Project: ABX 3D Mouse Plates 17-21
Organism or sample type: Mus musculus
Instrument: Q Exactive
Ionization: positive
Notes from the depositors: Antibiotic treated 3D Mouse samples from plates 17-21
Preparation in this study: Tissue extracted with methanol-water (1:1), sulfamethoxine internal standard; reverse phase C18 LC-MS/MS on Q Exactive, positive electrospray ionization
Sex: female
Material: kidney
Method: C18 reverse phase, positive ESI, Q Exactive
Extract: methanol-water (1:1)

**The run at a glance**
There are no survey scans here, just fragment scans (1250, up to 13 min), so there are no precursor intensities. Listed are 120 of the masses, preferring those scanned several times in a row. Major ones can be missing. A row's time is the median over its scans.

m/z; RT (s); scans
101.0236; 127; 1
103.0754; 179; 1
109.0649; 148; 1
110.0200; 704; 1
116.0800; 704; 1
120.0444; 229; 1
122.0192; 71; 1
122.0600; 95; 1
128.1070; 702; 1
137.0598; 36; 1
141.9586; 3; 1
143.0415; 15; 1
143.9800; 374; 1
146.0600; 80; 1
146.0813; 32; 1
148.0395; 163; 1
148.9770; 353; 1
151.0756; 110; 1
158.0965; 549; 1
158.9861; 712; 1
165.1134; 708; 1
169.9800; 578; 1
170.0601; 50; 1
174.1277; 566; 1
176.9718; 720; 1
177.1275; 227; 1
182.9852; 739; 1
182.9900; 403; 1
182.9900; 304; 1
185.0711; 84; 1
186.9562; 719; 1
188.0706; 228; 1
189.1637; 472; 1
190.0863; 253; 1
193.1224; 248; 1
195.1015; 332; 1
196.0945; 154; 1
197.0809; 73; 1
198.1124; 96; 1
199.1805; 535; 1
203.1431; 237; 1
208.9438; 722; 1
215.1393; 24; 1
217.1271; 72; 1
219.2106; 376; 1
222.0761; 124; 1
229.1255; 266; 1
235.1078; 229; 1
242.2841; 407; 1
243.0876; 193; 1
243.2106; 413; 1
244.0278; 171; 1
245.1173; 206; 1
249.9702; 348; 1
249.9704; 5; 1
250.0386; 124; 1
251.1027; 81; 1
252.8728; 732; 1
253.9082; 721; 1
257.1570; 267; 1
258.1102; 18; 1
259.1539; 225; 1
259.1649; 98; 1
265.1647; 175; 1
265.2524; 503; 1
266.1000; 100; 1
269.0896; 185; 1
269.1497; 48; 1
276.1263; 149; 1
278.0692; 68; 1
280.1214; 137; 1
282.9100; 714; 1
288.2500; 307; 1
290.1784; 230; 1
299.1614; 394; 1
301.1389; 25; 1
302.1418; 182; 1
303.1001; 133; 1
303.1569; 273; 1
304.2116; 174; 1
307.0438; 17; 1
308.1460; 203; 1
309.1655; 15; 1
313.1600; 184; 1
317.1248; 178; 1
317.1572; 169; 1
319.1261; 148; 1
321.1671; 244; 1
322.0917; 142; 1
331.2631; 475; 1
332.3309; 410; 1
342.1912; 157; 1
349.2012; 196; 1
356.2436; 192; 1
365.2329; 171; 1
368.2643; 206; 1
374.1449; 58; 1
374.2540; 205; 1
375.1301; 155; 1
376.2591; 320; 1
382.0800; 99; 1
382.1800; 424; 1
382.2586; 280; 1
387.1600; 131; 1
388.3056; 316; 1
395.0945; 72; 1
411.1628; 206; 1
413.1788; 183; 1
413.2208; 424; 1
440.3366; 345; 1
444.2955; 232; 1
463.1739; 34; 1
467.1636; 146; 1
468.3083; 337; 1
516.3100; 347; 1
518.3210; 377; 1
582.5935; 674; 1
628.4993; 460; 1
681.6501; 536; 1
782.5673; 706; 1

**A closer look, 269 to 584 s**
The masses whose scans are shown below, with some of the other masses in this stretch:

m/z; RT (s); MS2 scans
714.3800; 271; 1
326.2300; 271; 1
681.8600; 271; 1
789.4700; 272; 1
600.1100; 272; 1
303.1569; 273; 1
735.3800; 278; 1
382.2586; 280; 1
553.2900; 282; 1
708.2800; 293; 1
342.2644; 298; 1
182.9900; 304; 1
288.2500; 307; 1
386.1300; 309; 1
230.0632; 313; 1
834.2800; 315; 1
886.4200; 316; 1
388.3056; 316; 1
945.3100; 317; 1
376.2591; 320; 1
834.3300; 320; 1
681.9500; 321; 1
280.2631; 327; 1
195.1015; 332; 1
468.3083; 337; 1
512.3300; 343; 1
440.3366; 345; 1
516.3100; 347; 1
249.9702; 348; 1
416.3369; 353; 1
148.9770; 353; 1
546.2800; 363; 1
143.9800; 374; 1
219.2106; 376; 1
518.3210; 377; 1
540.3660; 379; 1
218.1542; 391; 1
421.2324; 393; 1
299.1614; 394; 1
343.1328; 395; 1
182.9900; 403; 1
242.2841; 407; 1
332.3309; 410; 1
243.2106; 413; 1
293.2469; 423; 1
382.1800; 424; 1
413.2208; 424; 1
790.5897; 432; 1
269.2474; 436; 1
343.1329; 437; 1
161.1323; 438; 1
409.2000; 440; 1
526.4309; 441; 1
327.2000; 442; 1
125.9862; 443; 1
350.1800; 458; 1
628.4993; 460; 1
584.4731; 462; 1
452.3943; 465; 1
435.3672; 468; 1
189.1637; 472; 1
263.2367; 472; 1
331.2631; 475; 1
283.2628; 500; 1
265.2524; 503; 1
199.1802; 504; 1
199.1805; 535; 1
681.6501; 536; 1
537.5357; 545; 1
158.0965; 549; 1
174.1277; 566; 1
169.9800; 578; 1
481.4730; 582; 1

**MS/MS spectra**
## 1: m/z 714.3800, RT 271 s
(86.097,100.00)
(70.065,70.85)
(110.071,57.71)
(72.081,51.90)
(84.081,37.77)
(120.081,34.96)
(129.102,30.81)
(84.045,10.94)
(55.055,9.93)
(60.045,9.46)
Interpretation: Small ions: 129.102 C6H13N2O+, 120.081 C8H10N+, 110.071 C5H8N3+, 86.097 C5H12N+, 84.081 C5H10N+, 84.045 C4H6NO+, 72.081 C4H10N+, 70.065 C4H8N+, 60.045 C2H6NO+, 55.055 C4H7+. Possible markers: 120.081 (phenylalanine immonium), 110.071 (histidine immonium), 86.097 (leucine or isoleucine immonium).

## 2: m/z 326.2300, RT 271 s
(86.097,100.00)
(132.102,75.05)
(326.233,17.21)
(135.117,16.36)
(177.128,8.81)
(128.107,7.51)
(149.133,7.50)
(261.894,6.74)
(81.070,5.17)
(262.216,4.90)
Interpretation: Small ions: 132.102 C6H14NO2+, 128.107 C7H14NO+, 86.097 C5H12N+, 81.070 C6H9+. Possible markers: 86.097 (leucine or isoleucine immonium).

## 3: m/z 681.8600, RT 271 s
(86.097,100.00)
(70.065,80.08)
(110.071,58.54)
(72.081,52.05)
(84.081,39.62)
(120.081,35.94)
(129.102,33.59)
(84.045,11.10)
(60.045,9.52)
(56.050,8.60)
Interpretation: Small ions: 129.102 C6H13N2O+, 120.081 C8H10N+, 110.071 C5H8N3+, 86.097 C5H12N+, 84.081 C5H10N+, 84.045 C4H6NO+, 72.081 C4H10N+, 70.065 C4H8N+, 60.045 C2H6NO+, 56.050 C3H6N+. Possible markers: 120.081 (phenylalanine immonium), 110.071 (histidine immonium), 86.097 (leucine or isoleucine immonium).

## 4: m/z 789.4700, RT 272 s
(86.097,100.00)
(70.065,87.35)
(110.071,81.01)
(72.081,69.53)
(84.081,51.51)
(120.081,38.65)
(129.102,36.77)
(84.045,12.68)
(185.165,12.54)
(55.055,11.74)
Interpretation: Small ions: 129.102 C6H13N2O+, 120.081 C8H10N+, 110.071 C5H8N3+, 86.097 C5H12N+, 84.081 C5H10N+, 84.045 C4H6NO+, 72.081 C4H10N+, 70.065 C4H8N+, 55.055 C4H7+. Possible markers: 120.081 (phenylalanine immonium), 110.071 (histidine immonium), 86.097 (leucine or isoleucine immonium).

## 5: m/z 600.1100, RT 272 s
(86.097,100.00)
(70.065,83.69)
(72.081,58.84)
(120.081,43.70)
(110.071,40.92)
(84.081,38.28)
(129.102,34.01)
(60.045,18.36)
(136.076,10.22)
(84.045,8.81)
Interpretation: Small ions: 136.076 C8H10NO+, 120.081 C8H10N+, 110.071 C5H8N3+, 86.097 C5H12N+, 84.081 C5H10N+, 84.045 C4H6NO+, 72.081 C4H10N+, 70.065 C4H8N+, 60.045 C2H6NO+. Possible markers: 120.081 (phenylalanine immonium), 110.071 (histidine immonium), 86.097 (leucine or isoleucine immonium).

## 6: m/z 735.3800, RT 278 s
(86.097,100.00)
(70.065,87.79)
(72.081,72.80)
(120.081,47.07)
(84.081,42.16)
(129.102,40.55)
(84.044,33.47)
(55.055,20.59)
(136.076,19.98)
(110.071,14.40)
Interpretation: Small ions: 136.076 C8H10NO+, 129.102 C6H13N2O+, 120.081 C8H10N+, 110.071 C5H8N3+, 86.097 C5H12N+, 84.081 C5H10N+, 84.044 C4H6NO+, 72.081 C4H10N+, 70.065 C4H8N+, 55.055 C4H7+. Possible markers: 136.076 (tyrosine immonium), 120.081 (phenylalanine immonium), 86.097 (leucine or isoleucine immonium). Tentative formulas, best first: C48H51N2O5+, score 0.09.

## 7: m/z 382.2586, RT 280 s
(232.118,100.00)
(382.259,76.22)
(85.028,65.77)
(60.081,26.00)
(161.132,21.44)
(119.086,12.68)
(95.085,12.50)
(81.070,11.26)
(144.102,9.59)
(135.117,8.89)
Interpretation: acylcarnitine; CAR 14:3;O; C21H35NO5; [M+H]+. Only the carbons, unsaturation and extra oxygens of the chain are known.
Peak formulas, by exact mass:
  m/z 60.081 C3H10N+
  m/z 81.070 C6H9+
  m/z 85.028 C4H5O2+
  m/z 95.085 C7H11+
  m/z 119.086 C9H11+
  m/z 135.117 C10H15+
  m/z 144.102 C7H14NO2+
  m/z 161.132 C12H17+
  m/z 232.118 C10H18NO5+
  m/z 382.259 precursor

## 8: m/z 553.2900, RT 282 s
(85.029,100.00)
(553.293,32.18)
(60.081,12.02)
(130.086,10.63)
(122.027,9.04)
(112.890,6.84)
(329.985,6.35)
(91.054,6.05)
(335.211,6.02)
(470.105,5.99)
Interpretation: Small ions: 130.086 C6H12NO2+, 91.054 C7H7+, 85.029 C4H5O2+, 60.081 C3H10N+. Possible markers: 85.029 (the acylcarnitine marker). Tentative formulas, best first: C31H41N2O7+, score 0.11.

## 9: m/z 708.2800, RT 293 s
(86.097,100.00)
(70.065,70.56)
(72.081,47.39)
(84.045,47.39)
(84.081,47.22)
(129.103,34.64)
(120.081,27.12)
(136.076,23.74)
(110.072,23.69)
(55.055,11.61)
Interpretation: Small ions: 129.103 C6H13N2O+, 120.081 C8H10N+, 86.097 C5H12N+, 84.081 C5H10N+, 84.045 C4H6NO+, 72.081 C4H10N+, 70.065 C4H8N+, 55.055 C4H7+. Possible markers: 120.081 (phenylalanine immonium), 86.097 (leucine or isoleucine immonium), 84.081 (lysine or pipecolate immonium).

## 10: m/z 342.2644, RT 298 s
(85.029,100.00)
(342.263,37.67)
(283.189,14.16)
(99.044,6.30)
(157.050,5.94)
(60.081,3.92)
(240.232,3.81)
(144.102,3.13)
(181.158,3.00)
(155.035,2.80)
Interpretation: CAR 12:1, C19H35NO4, [M+H]+; acylcarnitine by its class-specific fragments.
Peak formulas, by exact mass:
  m/z 85.029 C4H5O2+
  m/z 99.044 C5H7O2+
  m/z 157.050 C7H9O4+
  m/z 283.189 C16H27O4+
  m/z 342.263 precursor

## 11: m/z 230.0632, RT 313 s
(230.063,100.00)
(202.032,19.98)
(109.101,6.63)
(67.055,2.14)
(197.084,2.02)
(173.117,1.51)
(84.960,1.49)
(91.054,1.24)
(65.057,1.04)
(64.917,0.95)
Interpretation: Precursor loses C2H4 to 202.032. Small ions: 91.054 C7H7+.

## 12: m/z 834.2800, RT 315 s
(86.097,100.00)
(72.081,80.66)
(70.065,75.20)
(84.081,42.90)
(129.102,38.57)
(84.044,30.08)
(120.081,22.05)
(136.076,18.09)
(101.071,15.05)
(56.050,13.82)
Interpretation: Small ions: 136.076 C8H10NO+, 129.102 C6H13N2O+, 120.081 C8H10N+, 101.071 C4H9N2O+, 86.097 C5H12N+, 84.081 C5H10N+, 84.044 C4H6NO+, 72.081 C4H10N+, 70.065 C4H8N+, 56.050 C3H6N+. Possible markers: 136.076 (tyrosine immonium), 120.081 (phenylalanine immonium), 86.097 (leucine or isoleucine immonium).

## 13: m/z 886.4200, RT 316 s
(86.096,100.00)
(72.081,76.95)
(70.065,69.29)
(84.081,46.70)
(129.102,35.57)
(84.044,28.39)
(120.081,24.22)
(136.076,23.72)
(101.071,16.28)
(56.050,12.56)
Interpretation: Small ions: 136.076 C8H10NO+, 129.102 C6H13N2O+, 120.081 C8H10N+, 101.071 C4H9N2O+, 86.096 C5H12N+, 84.081 C5H10N+, 84.044 C4H6NO+, 72.081 C4H10N+, 70.065 C4H8N+, 56.050 C3H6N+. Possible markers: 136.076 (tyrosine immonium), 120.081 (phenylalanine immonium), 86.096 (leucine or isoleucine immonium).

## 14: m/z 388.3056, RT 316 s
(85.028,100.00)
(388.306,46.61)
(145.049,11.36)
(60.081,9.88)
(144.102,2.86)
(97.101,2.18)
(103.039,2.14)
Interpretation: acylcarnitine; CAR 14:0;O; C21H41NO5; [M+H]+.
Peak formulas, by exact mass:
  m/z 60.081 C3H10N+
  m/z 85.028 C4H5O2+
  m/z 145.049 C6H9O4+
  m/z 388.306 precursor

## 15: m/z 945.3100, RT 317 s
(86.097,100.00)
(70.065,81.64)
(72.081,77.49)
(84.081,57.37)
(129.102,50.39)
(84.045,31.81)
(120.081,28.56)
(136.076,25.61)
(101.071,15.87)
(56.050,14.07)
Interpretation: Small ions: 136.076 C8H10NO+, 129.102 C6H13N2O+, 120.081 C8H10N+, 101.071 C4H9N2O+, 86.097 C5H12N+, 84.081 C5H10N+, 84.045 C4H6NO+, 72.081 C4H10N+, 70.065 C4H8N+, 56.050 C3H6N+. Possible markers: 136.076 (tyrosine immonium), 120.081 (phenylalanine immonium), 86.097 (leucine or isoleucine immonium).

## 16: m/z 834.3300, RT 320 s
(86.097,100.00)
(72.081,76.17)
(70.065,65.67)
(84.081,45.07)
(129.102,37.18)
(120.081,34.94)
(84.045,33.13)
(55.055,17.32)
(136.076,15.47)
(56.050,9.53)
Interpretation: Small ions: 136.076 C8H10NO+, 129.102 C6H13N2O+, 120.081 C8H10N+, 86.097 C5H12N+, 84.081 C5H10N+, 84.045 C4H6NO+, 72.081 C4H10N+, 70.065 C4H8N+, 56.050 C3H6N+, 55.055 C4H7+. Possible markers: 136.076 (tyrosine immonium), 120.081 (phenylalanine immonium), 86.097 (leucine or isoleucine immonium).

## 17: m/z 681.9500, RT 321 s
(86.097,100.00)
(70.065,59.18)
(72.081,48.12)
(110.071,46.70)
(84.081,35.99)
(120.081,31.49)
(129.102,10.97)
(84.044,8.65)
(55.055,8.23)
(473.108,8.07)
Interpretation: Small ions: 129.102 C6H13N2O+, 120.081 C8H10N+, 110.071 C5H8N3+, 86.097 C5H12N+, 84.081 C5H10N+, 84.044 C4H6NO+, 72.081 C4H10N+, 70.065 C4H8N+, 55.055 C4H7+. Possible markers: 120.081 (phenylalanine immonium), 110.071 (histidine immonium), 86.097 (leucine or isoleucine immonium).

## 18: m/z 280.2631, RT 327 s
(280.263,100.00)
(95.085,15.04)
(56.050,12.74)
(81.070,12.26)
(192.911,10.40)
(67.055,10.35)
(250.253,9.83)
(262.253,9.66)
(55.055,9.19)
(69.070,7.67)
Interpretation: The ion is C18H34NO+.
Peak formulas, by exact mass:
  m/z 55.055 C4H7+
  m/z 56.050 C3H6N+
  m/z 67.055 C5H7+
  m/z 69.070 C5H9+
  m/z 81.070 C6H9+
  m/z 95.085 C7H11+
  m/z 250.253 C17H32N+
  m/z 262.253 C18H32N+
  m/z 280.263 precursor

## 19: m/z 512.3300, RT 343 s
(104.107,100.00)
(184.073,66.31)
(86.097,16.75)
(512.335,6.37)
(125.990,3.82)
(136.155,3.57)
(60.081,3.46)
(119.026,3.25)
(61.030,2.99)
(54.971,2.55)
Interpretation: Small ions: 104.107 C5H14NO+, 86.097 C5H12N+. Possible markers: 104.107 (choline).

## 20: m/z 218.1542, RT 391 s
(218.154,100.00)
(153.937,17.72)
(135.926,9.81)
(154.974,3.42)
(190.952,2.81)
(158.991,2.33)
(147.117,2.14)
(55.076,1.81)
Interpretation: Tentative composition C14H20NO+. This ion alone may not settle the call.

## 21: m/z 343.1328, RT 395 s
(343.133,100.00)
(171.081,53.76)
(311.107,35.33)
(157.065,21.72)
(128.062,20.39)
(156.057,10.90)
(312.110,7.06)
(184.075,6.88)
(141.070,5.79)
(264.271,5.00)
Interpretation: Tentative composition C23H19O3+.
Peak formulas, by exact mass:
  m/z 128.062 C10H8+•
  m/z 141.070 C11H9+
  m/z 156.057 C11H8O+•
  m/z 157.065 C11H9O+
  m/z 171.081 C12H11O+
  m/z 311.107 C22H15O2+
  m/z 343.133 precursor

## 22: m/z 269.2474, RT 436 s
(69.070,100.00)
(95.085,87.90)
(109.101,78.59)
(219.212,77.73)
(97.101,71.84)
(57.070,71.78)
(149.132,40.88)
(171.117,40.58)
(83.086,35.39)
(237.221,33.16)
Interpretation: The ion is C17H33O2+.
Peak formulas, by exact mass:
  m/z 57.070 C4H9+
  m/z 69.070 C5H9+
  m/z 83.086 C6H11+
  m/z 95.085 C7H11+
  m/z 97.101 C7H13+
  m/z 109.101 C8H13+
  m/z 219.212 C16H27+
  m/z 237.221 C16H29O+

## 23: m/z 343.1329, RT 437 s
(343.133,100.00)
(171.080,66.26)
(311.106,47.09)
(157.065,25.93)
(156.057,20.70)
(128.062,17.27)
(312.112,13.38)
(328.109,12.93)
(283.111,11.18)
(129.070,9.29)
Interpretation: Tentative composition C23H19O3+.
Peak formulas, by exact mass:
  m/z 128.062 C10H8+•
  m/z 129.070 C10H9+
  m/z 156.057 C11H8O+•
  m/z 157.065 C11H9O+
  m/z 171.080 C12H11O+
  m/z 283.111 C21H15O+
  m/z 311.106 C22H15O2+
  m/z 328.109 C22H16O3+•
  m/z 343.133 precursor

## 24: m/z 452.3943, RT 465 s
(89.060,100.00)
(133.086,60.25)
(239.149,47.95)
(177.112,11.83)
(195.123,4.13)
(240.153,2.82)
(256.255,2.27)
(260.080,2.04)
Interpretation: Likely CCCCCCCCCCCCCCOCCOCCOCCOCCOCCO or a close isomer (C24H50O6, [M+NH4]+). Likely class: Organooxygen compounds.
Peak formulas, by exact mass:
  m/z 195.123 C8H19O5+
  m/z 239.149 C10H23O6+

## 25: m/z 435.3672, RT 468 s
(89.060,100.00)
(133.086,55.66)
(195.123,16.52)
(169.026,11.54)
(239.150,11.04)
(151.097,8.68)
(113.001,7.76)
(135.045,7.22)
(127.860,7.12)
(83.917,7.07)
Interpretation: Appears at about the same time as scan 24, and the two masses fit one molecule, C24H50O6, as [M+NH4]+ there and [M+H]+ here. Tentatively CCCCCCCCCCCCCCOCCOCCOCCOCCOCCO or a related isomer (C24H50O6, [M+H]+). Likely class: Organooxygen compounds.
Peak formulas, by exact mass:
  m/z 151.097 C6H15O4+
  m/z 195.123 C8H19O5+
  m/z 239.150 C10H23O6+

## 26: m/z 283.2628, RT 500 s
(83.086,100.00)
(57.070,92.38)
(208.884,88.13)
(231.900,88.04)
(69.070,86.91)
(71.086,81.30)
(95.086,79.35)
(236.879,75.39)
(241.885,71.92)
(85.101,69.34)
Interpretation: The ion is C18H35O2+. Likely class: Fatty Acyls.
Peak formulas, by exact mass:
  m/z 57.070 C4H9+
  m/z 69.070 C5H9+
  m/z 71.086 C5H11+
  m/z 83.086 C6H11+
  m/z 85.101 C6H13+
  m/z 95.086 C7H11+

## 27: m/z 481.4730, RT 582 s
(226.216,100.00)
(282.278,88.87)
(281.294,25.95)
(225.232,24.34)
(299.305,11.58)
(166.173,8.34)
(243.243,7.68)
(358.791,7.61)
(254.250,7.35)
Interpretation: C30H61N2O2+; most likely C30H60N2O2 as [M+H]+. No structure assigned.
Peak formulas, by exact mass:
  m/z 225.232 C14H29N2+
  m/z 226.216 C14H28NO+
  m/z 243.243 C14H31N2O+
  m/z 281.294 C18H37N2+
  m/z 282.278 C18H36NO+
  m/z 299.305 C18H39N2O+
Chance of each structure for C30H60N2O2 [M+H]+:
  CCCCCCCCCCCCCCCC(=O)NCCNC(=O)CCCCCCCCCCC (in silico) (0.18)
  other (0.82)

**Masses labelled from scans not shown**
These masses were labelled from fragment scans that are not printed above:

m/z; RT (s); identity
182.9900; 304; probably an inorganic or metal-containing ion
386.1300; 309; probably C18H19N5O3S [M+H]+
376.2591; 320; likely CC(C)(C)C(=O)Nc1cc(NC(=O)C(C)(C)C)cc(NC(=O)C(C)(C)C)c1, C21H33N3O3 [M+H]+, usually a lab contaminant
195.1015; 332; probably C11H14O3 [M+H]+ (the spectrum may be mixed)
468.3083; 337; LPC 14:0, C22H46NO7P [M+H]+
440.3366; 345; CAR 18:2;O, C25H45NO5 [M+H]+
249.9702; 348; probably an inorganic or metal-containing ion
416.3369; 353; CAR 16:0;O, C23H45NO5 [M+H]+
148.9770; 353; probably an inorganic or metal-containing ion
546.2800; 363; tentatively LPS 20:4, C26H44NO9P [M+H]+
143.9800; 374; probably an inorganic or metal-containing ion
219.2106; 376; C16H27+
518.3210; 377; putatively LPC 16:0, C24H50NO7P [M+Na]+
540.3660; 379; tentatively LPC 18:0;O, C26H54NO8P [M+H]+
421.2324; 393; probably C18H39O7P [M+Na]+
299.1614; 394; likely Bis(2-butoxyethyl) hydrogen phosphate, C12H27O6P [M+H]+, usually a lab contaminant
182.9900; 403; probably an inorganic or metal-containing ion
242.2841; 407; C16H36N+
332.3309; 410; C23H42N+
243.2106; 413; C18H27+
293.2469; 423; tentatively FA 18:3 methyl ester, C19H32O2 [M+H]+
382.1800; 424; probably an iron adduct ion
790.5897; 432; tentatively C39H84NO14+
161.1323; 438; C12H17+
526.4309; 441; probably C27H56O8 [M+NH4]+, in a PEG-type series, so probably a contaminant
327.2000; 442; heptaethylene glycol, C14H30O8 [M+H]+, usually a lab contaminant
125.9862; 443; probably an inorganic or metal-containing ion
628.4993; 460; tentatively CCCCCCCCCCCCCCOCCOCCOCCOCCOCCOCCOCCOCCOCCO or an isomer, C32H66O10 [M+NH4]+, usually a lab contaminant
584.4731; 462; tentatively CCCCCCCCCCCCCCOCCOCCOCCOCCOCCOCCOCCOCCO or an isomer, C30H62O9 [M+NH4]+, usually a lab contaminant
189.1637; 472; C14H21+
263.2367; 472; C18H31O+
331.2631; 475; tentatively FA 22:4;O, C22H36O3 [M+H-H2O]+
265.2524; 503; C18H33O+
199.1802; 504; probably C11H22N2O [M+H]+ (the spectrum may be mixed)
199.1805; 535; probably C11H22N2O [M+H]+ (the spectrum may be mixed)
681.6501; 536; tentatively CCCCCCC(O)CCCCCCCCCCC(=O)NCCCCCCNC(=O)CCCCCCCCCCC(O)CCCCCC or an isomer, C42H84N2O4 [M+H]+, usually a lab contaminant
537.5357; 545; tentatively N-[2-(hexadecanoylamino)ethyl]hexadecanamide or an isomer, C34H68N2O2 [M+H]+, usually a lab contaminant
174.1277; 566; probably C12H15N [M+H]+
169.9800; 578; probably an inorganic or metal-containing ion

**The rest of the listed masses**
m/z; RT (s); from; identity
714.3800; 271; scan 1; not assigned
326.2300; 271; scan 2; not assigned
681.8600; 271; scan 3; not assigned
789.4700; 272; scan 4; not assigned
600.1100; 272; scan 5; not assigned
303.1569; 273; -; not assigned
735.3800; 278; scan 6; not assigned
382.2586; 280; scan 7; CAR 14:3;O, C21H35NO5 [M+H]+
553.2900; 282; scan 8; not assigned
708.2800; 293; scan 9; not assigned
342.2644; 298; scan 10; CAR 12:1, C19H35NO4 [M+H]+
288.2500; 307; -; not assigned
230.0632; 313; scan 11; not assigned
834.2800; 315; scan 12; not assigned
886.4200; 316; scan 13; not assigned
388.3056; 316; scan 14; CAR 14:0;O, C21H41NO5 [M+H]+
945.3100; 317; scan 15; not assigned
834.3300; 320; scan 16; not assigned
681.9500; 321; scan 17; not assigned
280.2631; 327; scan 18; C18H34NO+
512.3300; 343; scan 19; not assigned
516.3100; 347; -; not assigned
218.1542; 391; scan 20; tentatively C14H20NO+
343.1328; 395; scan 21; tentatively C23H19O3+
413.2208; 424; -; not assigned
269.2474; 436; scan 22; C17H33O2+
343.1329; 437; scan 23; tentatively C23H19O3+
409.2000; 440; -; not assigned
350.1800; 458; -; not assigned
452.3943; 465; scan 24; likely CCCCCCCCCCCCCCOCCOCCOCCOCCOCCO or an isomer, C24H50O6 [M+NH4]+, usually a lab contaminant
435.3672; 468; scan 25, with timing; probably [M+H]+ of the molecule that gives 452.3943 (likely CCCCCCCCCCCCCCOCCOCCOCCOCCOCCO or an isomer), usually a lab contaminant
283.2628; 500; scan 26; C18H35O2+
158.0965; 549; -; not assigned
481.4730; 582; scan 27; probably C30H60N2O2 [M+H]+

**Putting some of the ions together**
- At 465 s, 2 masses probably come from one molecule, likely CCCCCCCCCCCCCCOCCOCCOCCOCCOCCO or an isomer (C24H50O6), usually a lab contaminant: 452.3943 [M+NH4]+ and 435.3672 [M+H]+.